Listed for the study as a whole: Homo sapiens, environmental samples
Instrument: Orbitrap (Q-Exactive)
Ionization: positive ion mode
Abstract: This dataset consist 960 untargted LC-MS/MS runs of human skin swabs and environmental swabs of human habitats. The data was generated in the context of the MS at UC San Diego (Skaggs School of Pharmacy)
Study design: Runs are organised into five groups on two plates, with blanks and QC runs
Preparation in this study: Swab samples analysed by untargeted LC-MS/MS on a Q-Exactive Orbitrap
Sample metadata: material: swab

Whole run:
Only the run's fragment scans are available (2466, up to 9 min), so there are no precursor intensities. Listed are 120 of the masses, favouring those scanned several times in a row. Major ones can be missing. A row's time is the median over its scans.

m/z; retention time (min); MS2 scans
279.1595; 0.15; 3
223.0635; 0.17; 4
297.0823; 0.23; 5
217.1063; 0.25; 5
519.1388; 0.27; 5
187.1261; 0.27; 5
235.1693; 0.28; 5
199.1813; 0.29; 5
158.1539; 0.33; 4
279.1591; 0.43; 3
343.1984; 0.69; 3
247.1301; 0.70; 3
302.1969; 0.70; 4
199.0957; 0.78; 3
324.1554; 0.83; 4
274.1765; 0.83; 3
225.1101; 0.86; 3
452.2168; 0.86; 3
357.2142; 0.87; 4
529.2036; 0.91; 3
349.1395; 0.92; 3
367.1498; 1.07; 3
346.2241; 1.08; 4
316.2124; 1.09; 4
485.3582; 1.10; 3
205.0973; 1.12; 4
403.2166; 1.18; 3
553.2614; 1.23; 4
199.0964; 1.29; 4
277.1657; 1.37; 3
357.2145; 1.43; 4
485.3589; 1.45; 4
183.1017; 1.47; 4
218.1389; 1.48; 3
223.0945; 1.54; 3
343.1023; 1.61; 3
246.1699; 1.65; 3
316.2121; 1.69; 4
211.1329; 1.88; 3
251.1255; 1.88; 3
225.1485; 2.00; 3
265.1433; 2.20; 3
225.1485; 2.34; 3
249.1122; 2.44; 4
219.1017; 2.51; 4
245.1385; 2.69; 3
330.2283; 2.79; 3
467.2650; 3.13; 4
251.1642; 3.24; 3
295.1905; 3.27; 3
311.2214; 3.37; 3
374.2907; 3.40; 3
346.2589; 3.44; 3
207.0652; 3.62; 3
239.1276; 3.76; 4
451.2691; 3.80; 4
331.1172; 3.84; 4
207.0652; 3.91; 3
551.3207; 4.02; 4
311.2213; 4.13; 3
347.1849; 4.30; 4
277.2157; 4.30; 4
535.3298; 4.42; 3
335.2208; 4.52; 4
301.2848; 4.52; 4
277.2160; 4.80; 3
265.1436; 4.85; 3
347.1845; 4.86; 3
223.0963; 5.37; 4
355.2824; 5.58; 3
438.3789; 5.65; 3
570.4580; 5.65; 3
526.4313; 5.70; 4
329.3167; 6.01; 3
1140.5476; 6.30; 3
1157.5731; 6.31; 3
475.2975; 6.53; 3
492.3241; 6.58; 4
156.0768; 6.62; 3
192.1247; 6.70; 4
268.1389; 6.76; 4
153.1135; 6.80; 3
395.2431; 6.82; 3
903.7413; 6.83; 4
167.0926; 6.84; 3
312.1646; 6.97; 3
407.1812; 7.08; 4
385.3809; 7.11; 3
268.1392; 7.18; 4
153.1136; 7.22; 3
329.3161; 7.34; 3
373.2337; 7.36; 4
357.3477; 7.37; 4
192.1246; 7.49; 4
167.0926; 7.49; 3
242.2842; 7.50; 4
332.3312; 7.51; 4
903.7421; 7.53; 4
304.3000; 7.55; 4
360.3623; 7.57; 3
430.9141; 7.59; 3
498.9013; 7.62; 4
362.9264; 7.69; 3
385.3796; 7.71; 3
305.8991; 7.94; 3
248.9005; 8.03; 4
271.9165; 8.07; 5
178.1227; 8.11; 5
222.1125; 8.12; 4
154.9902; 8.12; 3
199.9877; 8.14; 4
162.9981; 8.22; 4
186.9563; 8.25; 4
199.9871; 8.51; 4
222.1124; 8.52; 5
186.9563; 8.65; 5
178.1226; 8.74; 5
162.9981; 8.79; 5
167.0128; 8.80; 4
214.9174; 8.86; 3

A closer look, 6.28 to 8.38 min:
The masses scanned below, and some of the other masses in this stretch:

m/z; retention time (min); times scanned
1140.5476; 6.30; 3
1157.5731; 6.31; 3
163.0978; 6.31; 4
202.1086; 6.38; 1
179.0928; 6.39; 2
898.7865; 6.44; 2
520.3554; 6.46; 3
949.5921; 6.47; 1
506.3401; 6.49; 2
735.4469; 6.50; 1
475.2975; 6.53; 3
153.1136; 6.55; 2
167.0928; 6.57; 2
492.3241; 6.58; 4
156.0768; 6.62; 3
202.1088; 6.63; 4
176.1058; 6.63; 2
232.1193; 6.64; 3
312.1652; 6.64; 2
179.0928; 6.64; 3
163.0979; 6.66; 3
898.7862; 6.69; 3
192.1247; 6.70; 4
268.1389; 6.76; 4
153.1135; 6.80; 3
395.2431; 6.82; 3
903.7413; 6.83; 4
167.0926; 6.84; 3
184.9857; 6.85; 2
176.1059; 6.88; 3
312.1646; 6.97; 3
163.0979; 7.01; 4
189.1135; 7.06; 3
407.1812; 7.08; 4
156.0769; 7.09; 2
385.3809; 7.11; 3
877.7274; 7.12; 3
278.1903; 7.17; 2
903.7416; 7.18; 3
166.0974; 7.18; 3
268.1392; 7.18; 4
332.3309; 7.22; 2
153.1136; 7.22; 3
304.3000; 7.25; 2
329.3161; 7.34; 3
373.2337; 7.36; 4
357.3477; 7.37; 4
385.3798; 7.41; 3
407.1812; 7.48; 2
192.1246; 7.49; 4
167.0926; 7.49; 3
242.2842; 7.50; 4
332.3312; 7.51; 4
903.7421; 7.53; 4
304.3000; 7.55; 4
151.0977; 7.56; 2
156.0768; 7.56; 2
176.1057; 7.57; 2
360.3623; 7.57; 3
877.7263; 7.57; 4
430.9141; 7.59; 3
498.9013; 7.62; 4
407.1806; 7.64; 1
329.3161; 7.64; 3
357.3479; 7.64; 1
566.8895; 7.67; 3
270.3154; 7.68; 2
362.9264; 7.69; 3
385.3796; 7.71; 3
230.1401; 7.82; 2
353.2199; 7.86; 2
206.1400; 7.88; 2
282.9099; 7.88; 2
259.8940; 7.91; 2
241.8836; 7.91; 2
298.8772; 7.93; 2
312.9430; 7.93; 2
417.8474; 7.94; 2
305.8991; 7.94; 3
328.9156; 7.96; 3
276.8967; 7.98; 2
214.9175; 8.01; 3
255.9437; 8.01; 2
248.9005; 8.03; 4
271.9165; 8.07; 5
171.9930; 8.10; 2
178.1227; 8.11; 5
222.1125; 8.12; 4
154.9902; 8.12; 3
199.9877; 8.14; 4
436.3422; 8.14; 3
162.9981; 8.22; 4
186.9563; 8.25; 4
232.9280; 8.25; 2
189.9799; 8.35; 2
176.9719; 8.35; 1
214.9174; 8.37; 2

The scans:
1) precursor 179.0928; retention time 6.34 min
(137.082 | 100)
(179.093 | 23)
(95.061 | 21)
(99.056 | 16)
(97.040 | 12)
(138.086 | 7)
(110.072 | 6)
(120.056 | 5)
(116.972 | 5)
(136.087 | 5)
Assigned product ions: 137.082 C6H9N4+, 99.056 C4H7N2O+, 97.040 C4H5N2O+, 95.061 C5H7N2+. The ion is C8H11N4O+. Confidence 0.96.

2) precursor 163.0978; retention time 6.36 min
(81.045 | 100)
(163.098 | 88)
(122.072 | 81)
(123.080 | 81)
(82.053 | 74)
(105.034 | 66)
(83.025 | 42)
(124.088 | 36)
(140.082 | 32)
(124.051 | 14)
Assigned product ions: 122.072 C6H8N3+, 81.045 C4H5N2+. The ion is C8H11N4+. Confidence 1.00.

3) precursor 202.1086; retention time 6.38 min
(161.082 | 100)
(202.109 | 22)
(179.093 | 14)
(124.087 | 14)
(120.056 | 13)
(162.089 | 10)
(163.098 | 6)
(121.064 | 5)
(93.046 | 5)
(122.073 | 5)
The ion is C10H12N5+. Confidence 0.99.

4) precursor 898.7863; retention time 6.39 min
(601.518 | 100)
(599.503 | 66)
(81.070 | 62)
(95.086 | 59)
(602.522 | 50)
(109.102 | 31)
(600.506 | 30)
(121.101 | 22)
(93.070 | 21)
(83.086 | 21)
Peaks explained: 601.518 C39H69O4+, 599.503 C39H67O4+, 95.086 C7H11+, 81.070 C6H9+. triacylglycerol; TG 54:5; C57H100O6; [M+NH4]+.

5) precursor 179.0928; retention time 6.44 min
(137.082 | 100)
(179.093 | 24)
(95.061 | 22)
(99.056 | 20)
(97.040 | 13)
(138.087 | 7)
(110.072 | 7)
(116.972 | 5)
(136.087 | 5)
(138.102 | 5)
Fragment formulas: 137.082 C6H9N4+, 95.061 C5H7N2+. The ion is C8H11N4O+. Confidence 0.96.

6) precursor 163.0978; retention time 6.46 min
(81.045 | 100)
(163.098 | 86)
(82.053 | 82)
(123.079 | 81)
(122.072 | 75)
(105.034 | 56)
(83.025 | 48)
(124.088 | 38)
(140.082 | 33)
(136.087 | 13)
Fragments: 122.072 C6H8N3+, 81.045 C4H5N2+. The ion is C8H11N4+. Confidence 1.00.

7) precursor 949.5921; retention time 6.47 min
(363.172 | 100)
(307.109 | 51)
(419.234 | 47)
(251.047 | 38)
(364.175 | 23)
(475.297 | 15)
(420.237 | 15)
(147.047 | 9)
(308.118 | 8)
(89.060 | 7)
Assigned product ions: 307.109 C16H20O4P+, 251.047 C12H12O4P+. Ion formula probably C56H87O8P2+. Confidence 0.68.

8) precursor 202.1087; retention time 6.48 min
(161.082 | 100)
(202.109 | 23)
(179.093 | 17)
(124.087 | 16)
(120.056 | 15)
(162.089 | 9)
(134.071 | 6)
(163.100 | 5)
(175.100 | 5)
The ion is C10H12N5+. Another ion of the same compound would help confirm this. Confidence 0.95.

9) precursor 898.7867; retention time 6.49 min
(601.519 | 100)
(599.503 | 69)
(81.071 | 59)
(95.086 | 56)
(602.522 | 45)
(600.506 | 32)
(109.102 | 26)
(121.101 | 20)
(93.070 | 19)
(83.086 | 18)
Peaks explained: 601.519 C39H69O4+, 599.503 C39H67O4+. Lipid: TG 54:5 (C57H100O6, [M+NH4]+).

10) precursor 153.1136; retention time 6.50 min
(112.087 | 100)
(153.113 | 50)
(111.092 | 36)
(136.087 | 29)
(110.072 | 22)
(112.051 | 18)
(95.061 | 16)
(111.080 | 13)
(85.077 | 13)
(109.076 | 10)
Peaks explained: 112.087 C5H10N3+, 111.092 C6H11N2+. The ion is C7H13N4+. Confidence 1.00.

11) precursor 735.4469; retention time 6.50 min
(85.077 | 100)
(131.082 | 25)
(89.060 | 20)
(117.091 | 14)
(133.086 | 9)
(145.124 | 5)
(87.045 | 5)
Fragments with one fitting formula: 131.082 C5H11N2O2+, 117.091 C6H13O2+, 89.060 C4H9O2+, 85.077 C4H9N2+. Often a marker: 89.060 (polyethylene glycol unit); isomers are possible. Formula: undetermined. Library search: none.

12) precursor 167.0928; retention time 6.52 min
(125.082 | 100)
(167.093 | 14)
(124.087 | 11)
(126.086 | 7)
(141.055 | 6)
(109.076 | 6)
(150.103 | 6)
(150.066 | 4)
Fragments: 150.066 C7H8N3O+, 125.082 C5H9N4+, 124.087 C6H10N3+, 109.076 C6H9N2+. The ion is C7H11N4O+. Confidence 0.98.

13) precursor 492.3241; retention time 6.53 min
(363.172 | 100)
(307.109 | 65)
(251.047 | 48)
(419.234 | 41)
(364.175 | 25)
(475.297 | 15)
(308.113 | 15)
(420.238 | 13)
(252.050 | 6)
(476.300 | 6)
Mass differences fit NH3 to 475.297. Assigned product ions: 363.172 C20H28O4P+, 307.109 C16H20O4P+. [M+NH4]+ of C28H43O4P; best candidate, uncertain: bis(2,4-ditert-butylphenyl) hydrogen phosphate, CC(C)(C)c1ccc(OP(=O)(O)Oc2ccc(C(C)(C)C)cc2C(C)(C)C)c(C(C)(C)C)c1. Confidence 0.64. Likely class: Organic phosphoric acids and derivatives.
Ranked candidates for C28H43O4P [M+NH4]+: bis(2,4-ditert-butylphenyl) hydrogen phosphate, CC(C)(C)c1ccc(OP(=O)(O)Oc2ccc(C(C)(C)C)cc2C(C)(C)C)c(C(C)(C)C)c1 64% | bis(2,6-ditert-butylphenyl) hydrogen phosphate, CC(C)(C)c1cccc(C(C)(C)C)c1OP(=O)(O)Oc1c(C(C)(C)C)cccc1C(C)(C)C 4% | bis(3,5-ditert-butylphenyl) hydrogen phosphate, CC(C)(C)c1cc(OP(=O)(O)Oc2cc(C(C)(C)C)cc(C(C)(C)C)c2)cc(C(C)(C)C)c1 3% | none of these 29%

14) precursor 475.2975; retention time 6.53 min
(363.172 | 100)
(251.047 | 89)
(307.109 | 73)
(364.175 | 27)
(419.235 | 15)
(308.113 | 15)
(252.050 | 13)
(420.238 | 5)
Comes out with scan 13, and the two masses fit one molecule, C28H43O4P, as [M+NH4]+ there and [M+H]+ here. That would make the ion C28H44O4P+.

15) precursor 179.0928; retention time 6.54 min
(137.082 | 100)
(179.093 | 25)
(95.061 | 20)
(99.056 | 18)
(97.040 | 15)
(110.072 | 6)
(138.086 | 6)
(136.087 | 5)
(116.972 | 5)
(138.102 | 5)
Assigned product ions: 137.082 C6H9N4+, 99.056 C4H7N2O+, 95.061 C5H7N2+. The ion is C8H11N4O+. Confidence 0.96.

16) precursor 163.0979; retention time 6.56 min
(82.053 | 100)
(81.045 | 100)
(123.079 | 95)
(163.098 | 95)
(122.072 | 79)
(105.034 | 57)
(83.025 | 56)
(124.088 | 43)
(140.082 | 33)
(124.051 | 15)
Fragments: 124.088 C6H10N3+, 122.072 C6H8N3+, 81.045 C4H5N2+. The ion is C8H11N4+. Confidence 1.00.

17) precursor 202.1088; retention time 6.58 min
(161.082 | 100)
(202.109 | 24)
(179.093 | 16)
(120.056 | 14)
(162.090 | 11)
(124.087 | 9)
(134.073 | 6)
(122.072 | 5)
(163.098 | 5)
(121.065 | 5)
The ion is C10H12N5+. Another ion of the same compound would help confirm this. Confidence 0.92.

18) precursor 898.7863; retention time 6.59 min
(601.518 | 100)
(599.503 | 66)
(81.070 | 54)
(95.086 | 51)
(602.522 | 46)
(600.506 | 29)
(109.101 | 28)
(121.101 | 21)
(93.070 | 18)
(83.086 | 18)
Fragments: 601.518 C39H69O4+, 599.503 C39H67O4+. Level 3: TG 54:5 | C57H100O6 | [M+NH4]+. Only the total of carbons and double bonds is known.

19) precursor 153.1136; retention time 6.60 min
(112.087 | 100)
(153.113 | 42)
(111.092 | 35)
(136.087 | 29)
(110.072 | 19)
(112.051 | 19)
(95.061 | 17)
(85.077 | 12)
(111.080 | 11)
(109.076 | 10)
The ion is C7H13N4+. Confidence 1.00.

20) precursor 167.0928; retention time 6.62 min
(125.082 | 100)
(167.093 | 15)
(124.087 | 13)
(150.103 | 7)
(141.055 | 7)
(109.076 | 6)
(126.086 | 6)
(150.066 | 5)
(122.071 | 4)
Fragments: 150.066 C7H8N3O+, 125.082 C5H9N4+, 124.087 C6H10N3+, 122.071 C6H8N3+, 109.076 C6H9N2+. The ion is C7H11N4O+. Confidence 0.98. Likely class: Organonitrogen compounds.

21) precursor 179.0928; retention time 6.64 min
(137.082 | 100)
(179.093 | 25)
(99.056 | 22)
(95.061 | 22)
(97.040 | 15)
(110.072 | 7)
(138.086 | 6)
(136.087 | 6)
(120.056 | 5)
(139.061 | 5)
Fragments: 137.082 C6H9N4+, 99.056 C4H7N2O+, 97.040 C4H5N2O+, 95.061 C5H7N2+. The ion is C8H11N4O+. Confidence 0.96.

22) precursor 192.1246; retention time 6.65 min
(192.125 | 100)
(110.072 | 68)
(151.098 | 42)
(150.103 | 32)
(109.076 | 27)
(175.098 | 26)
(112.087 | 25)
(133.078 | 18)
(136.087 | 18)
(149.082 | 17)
Fragment formulas: 151.098 C7H11N4+, 110.072 C5H8N3+. The ion is C9H14N5+. Confidence 0.96.

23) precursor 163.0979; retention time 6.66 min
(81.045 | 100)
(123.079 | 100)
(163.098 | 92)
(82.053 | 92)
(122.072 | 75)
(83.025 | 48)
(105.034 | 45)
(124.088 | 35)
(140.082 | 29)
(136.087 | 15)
Fragment formulas: 136.087 C7H10N3+, 124.088 C6H10N3+, 122.072 C6H8N3+, 81.045 C4H5N2+. The ion is C8H11N4+. Confidence 1.00.

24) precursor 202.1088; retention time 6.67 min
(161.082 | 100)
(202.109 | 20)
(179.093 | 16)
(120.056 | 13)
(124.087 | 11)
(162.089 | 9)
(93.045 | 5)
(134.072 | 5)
The ion is C10H12N5+. Another ion of the same compound would help confirm this. Confidence 0.92.

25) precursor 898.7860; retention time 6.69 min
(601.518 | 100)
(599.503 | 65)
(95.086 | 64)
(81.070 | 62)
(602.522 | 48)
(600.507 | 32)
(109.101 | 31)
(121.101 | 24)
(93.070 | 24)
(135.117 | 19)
Fragment formulas: 601.518 C39H69O4+, 599.503 C39H67O4+, 109.101 C8H13+, 95.086 C7H11+, 93.070 C7H9+, 81.070 C6H9+. Lipid: TG 54:5 (C57H100O6, [M+NH4]+). Only the total of carbons and double bonds is known.

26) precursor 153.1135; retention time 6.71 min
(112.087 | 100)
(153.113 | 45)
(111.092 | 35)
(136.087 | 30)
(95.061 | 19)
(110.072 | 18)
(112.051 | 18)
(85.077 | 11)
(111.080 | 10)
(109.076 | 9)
The ion is C7H13N4+. Confidence 1.00.

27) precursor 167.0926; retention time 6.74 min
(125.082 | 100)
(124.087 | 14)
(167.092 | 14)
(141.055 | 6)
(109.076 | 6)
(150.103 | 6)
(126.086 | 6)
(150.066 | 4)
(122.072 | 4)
Assigned product ions: 150.066 C7H8N3O+, 125.082 C5H9N4+, 124.087 C6H10N3+, 109.076 C6H9N2+. The ion is C7H11N4O+. Confidence 0.98.

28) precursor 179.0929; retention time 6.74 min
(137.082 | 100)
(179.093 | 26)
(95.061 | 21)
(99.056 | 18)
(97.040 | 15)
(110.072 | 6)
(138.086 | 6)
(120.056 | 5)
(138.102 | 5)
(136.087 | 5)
Peaks explained: 137.082 C6H9N4+, 120.056 C6H6N3+, 110.072 C5H8N3+, 99.056 C4H7N2O+, 97.040 C4H5N2O+, 95.061 C5H7N2+. The ion is C8H11N4O+. Confidence 0.96.

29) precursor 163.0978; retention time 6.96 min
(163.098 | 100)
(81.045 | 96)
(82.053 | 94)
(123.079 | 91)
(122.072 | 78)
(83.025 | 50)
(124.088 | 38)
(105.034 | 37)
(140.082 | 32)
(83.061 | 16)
Assigned product ions: 122.072 C6H8N3+, 81.045 C4H5N2+. The ion is C8H11N4+. Confidence 1.00.

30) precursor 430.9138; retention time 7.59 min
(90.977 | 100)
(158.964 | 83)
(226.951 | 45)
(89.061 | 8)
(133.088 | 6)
Reads as salt cluster ion. Confidence 0.84.

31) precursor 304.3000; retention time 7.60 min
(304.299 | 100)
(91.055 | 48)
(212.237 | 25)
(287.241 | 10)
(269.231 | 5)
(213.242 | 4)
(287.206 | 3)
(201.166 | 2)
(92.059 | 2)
The ion is C21H38N+. This scan alone may not settle the call. Confidence 0.97.

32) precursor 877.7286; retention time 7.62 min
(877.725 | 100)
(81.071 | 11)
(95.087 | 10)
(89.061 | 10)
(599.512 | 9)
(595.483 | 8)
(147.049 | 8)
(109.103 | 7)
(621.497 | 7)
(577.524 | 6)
The ion is C55H98NaO6+. This scan alone may not settle the call.

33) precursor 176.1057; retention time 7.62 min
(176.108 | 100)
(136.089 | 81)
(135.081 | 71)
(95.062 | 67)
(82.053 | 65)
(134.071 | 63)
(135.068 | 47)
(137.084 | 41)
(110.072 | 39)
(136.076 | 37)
Fragments with one fitting formula: 136.076 C8H10NO+, 134.071 C7H8N3+. Often a marker: 136.076 (tyrosine immonium); isomers are possible. Formula: undetermined. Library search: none.

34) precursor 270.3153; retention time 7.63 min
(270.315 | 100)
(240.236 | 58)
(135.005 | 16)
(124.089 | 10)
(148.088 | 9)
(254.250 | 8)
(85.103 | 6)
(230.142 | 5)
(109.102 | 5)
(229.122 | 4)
Ion formula probably C18H40N+. This scan alone may not settle the call.

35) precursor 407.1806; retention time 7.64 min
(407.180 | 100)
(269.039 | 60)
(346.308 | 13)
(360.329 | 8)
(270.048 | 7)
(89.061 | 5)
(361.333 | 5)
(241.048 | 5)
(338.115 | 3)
Tentative formulas, best first: C20H27N2O7+, score 0.32. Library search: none.

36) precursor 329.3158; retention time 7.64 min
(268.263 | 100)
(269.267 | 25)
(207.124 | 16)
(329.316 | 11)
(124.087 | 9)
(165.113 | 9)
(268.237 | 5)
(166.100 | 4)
Ion C19H41N2O2+, likely [M+H]+ of C19H40N2O2; structure open. Confidence 0.74.
Ranked candidates for C19H40N2O2 [M+H]+: N,N-dimethyl-3-(tetradecanoylamino)propan-1-amine oxide, CCCCCCCCCCCCCC(=O)NCCC[N+](C)(C)[O-] 41% | none of these 59%

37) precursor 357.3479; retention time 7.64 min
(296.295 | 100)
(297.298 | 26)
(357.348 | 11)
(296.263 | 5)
Tentative formulas, best first: C21H45N2O2+, score 0.29. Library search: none.

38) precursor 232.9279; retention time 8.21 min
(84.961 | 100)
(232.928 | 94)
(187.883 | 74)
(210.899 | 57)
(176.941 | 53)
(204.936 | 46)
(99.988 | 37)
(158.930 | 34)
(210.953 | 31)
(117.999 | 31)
Reads as inorganic or metal-containing ion. Confidence 0.80.

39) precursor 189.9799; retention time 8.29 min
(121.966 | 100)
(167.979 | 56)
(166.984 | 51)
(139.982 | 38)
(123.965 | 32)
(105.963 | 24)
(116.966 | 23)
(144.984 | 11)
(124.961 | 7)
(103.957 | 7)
Reads as inorganic or metal-containing ion. Confidence 0.80.

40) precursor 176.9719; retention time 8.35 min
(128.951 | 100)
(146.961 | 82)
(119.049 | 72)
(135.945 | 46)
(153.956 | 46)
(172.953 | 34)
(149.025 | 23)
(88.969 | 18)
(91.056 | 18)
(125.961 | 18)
Reads as inorganic or metal-containing ion. Confidence 0.80.

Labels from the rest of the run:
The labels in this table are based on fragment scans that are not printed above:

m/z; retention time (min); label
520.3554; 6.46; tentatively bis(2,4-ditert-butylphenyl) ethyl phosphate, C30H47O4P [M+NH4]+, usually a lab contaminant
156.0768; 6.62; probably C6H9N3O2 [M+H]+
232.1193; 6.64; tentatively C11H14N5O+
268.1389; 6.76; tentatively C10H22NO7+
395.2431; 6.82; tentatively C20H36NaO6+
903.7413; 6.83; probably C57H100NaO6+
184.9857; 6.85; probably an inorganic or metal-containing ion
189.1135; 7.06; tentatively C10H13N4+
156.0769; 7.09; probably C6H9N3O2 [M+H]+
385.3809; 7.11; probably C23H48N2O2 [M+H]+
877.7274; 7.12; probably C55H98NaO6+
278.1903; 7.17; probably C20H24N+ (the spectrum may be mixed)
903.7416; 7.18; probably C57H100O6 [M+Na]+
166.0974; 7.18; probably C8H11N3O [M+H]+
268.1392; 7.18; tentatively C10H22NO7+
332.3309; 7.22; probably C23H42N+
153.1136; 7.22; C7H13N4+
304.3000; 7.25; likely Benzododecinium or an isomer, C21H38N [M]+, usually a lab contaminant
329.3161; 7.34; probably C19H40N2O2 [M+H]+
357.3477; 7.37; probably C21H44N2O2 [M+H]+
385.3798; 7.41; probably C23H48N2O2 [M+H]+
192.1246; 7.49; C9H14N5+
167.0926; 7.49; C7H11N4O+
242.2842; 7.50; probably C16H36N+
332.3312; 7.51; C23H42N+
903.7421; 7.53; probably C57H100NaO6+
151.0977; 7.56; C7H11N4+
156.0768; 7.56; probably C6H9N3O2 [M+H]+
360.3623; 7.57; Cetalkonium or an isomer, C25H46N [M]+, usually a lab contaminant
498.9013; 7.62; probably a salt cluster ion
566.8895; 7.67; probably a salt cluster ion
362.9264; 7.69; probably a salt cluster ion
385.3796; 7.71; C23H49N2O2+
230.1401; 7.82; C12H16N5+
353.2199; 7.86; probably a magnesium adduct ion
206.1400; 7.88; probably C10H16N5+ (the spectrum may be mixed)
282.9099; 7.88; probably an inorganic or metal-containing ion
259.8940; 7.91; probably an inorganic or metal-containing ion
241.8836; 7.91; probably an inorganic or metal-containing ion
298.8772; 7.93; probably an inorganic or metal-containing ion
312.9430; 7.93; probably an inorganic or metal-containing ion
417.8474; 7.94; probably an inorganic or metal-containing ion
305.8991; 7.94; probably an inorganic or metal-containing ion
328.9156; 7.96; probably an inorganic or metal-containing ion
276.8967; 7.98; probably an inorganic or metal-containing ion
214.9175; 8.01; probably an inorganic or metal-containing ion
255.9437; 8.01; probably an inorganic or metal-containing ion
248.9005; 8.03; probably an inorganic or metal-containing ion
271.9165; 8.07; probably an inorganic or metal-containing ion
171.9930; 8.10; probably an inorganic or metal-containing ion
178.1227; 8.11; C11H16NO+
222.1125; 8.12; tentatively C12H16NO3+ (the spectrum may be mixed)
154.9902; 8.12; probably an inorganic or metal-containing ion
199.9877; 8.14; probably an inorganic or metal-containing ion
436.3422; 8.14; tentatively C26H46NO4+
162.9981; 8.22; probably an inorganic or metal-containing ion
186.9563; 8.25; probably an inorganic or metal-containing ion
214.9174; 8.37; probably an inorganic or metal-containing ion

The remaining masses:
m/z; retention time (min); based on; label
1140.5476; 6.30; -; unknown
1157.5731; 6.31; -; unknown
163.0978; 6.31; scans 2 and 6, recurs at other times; C8H11N4+ (perhaps background, or a peak's tail)
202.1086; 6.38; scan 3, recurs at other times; C10H12N5+ (perhaps background, or a peak's tail)
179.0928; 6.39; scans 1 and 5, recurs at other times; C8H11N4O+ (perhaps background, or a peak's tail)
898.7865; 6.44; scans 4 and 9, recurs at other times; TG 54:5, C57H100O6 [M+NH4]+ (perhaps background, or a peak's tail)
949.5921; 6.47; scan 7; tentatively C56H87O8P2+
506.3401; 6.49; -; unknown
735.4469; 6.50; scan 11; unknown
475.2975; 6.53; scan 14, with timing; probably [M+H]+ of the molecule that gives 492.3241 (C28H43O4P), usually a lab contaminant
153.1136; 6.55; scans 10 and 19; C7H13N4+
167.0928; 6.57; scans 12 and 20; C7H11N4O+
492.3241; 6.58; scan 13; tentatively bis(2,4-ditert-butylphenyl) hydrogen phosphate, C28H43O4P [M+NH4]+, usually a lab contaminant
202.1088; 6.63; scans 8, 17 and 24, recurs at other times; probably C10H12N5+ (perhaps background, or a peak's tail)
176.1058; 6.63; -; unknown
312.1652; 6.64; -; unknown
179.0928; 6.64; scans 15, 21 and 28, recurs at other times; C8H11N4O+ (perhaps background, or a peak's tail)
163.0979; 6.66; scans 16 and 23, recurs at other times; C8H11N4+ (perhaps background, or a peak's tail)
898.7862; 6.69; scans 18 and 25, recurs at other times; TG 54:5, C57H100O6 [M+NH4]+ (perhaps background, or a peak's tail)
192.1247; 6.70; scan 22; C9H14N5+
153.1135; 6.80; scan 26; C7H13N4+
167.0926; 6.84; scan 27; C7H11N4O+
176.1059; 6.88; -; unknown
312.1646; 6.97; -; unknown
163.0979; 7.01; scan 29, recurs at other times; C8H11N4+ (perhaps background, or a peak's tail)
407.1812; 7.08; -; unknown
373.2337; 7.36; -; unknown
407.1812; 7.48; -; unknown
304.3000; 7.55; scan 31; probably C21H38N+
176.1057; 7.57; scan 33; unknown
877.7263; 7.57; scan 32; probably C55H98NaO6+
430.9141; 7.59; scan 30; probably a salt cluster ion
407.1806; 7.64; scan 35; unknown
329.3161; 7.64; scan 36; probably C19H40N2O2 [M+H]+
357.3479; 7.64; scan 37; unknown
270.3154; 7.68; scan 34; tentatively C18H40N+
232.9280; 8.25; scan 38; probably an inorganic or metal-containing ion
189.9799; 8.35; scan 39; probably an inorganic or metal-containing ion
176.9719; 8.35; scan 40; probably an inorganic or metal-containing ion

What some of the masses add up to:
- At 6.58 min, 2 masses probably come from one molecule, tentatively bis(2,4-ditert-butylphenyl) hydrogen phosphate (C28H43O4P), usually a lab contaminant: 492.3241 [M+NH4]+ and 475.2975 [M+H]+.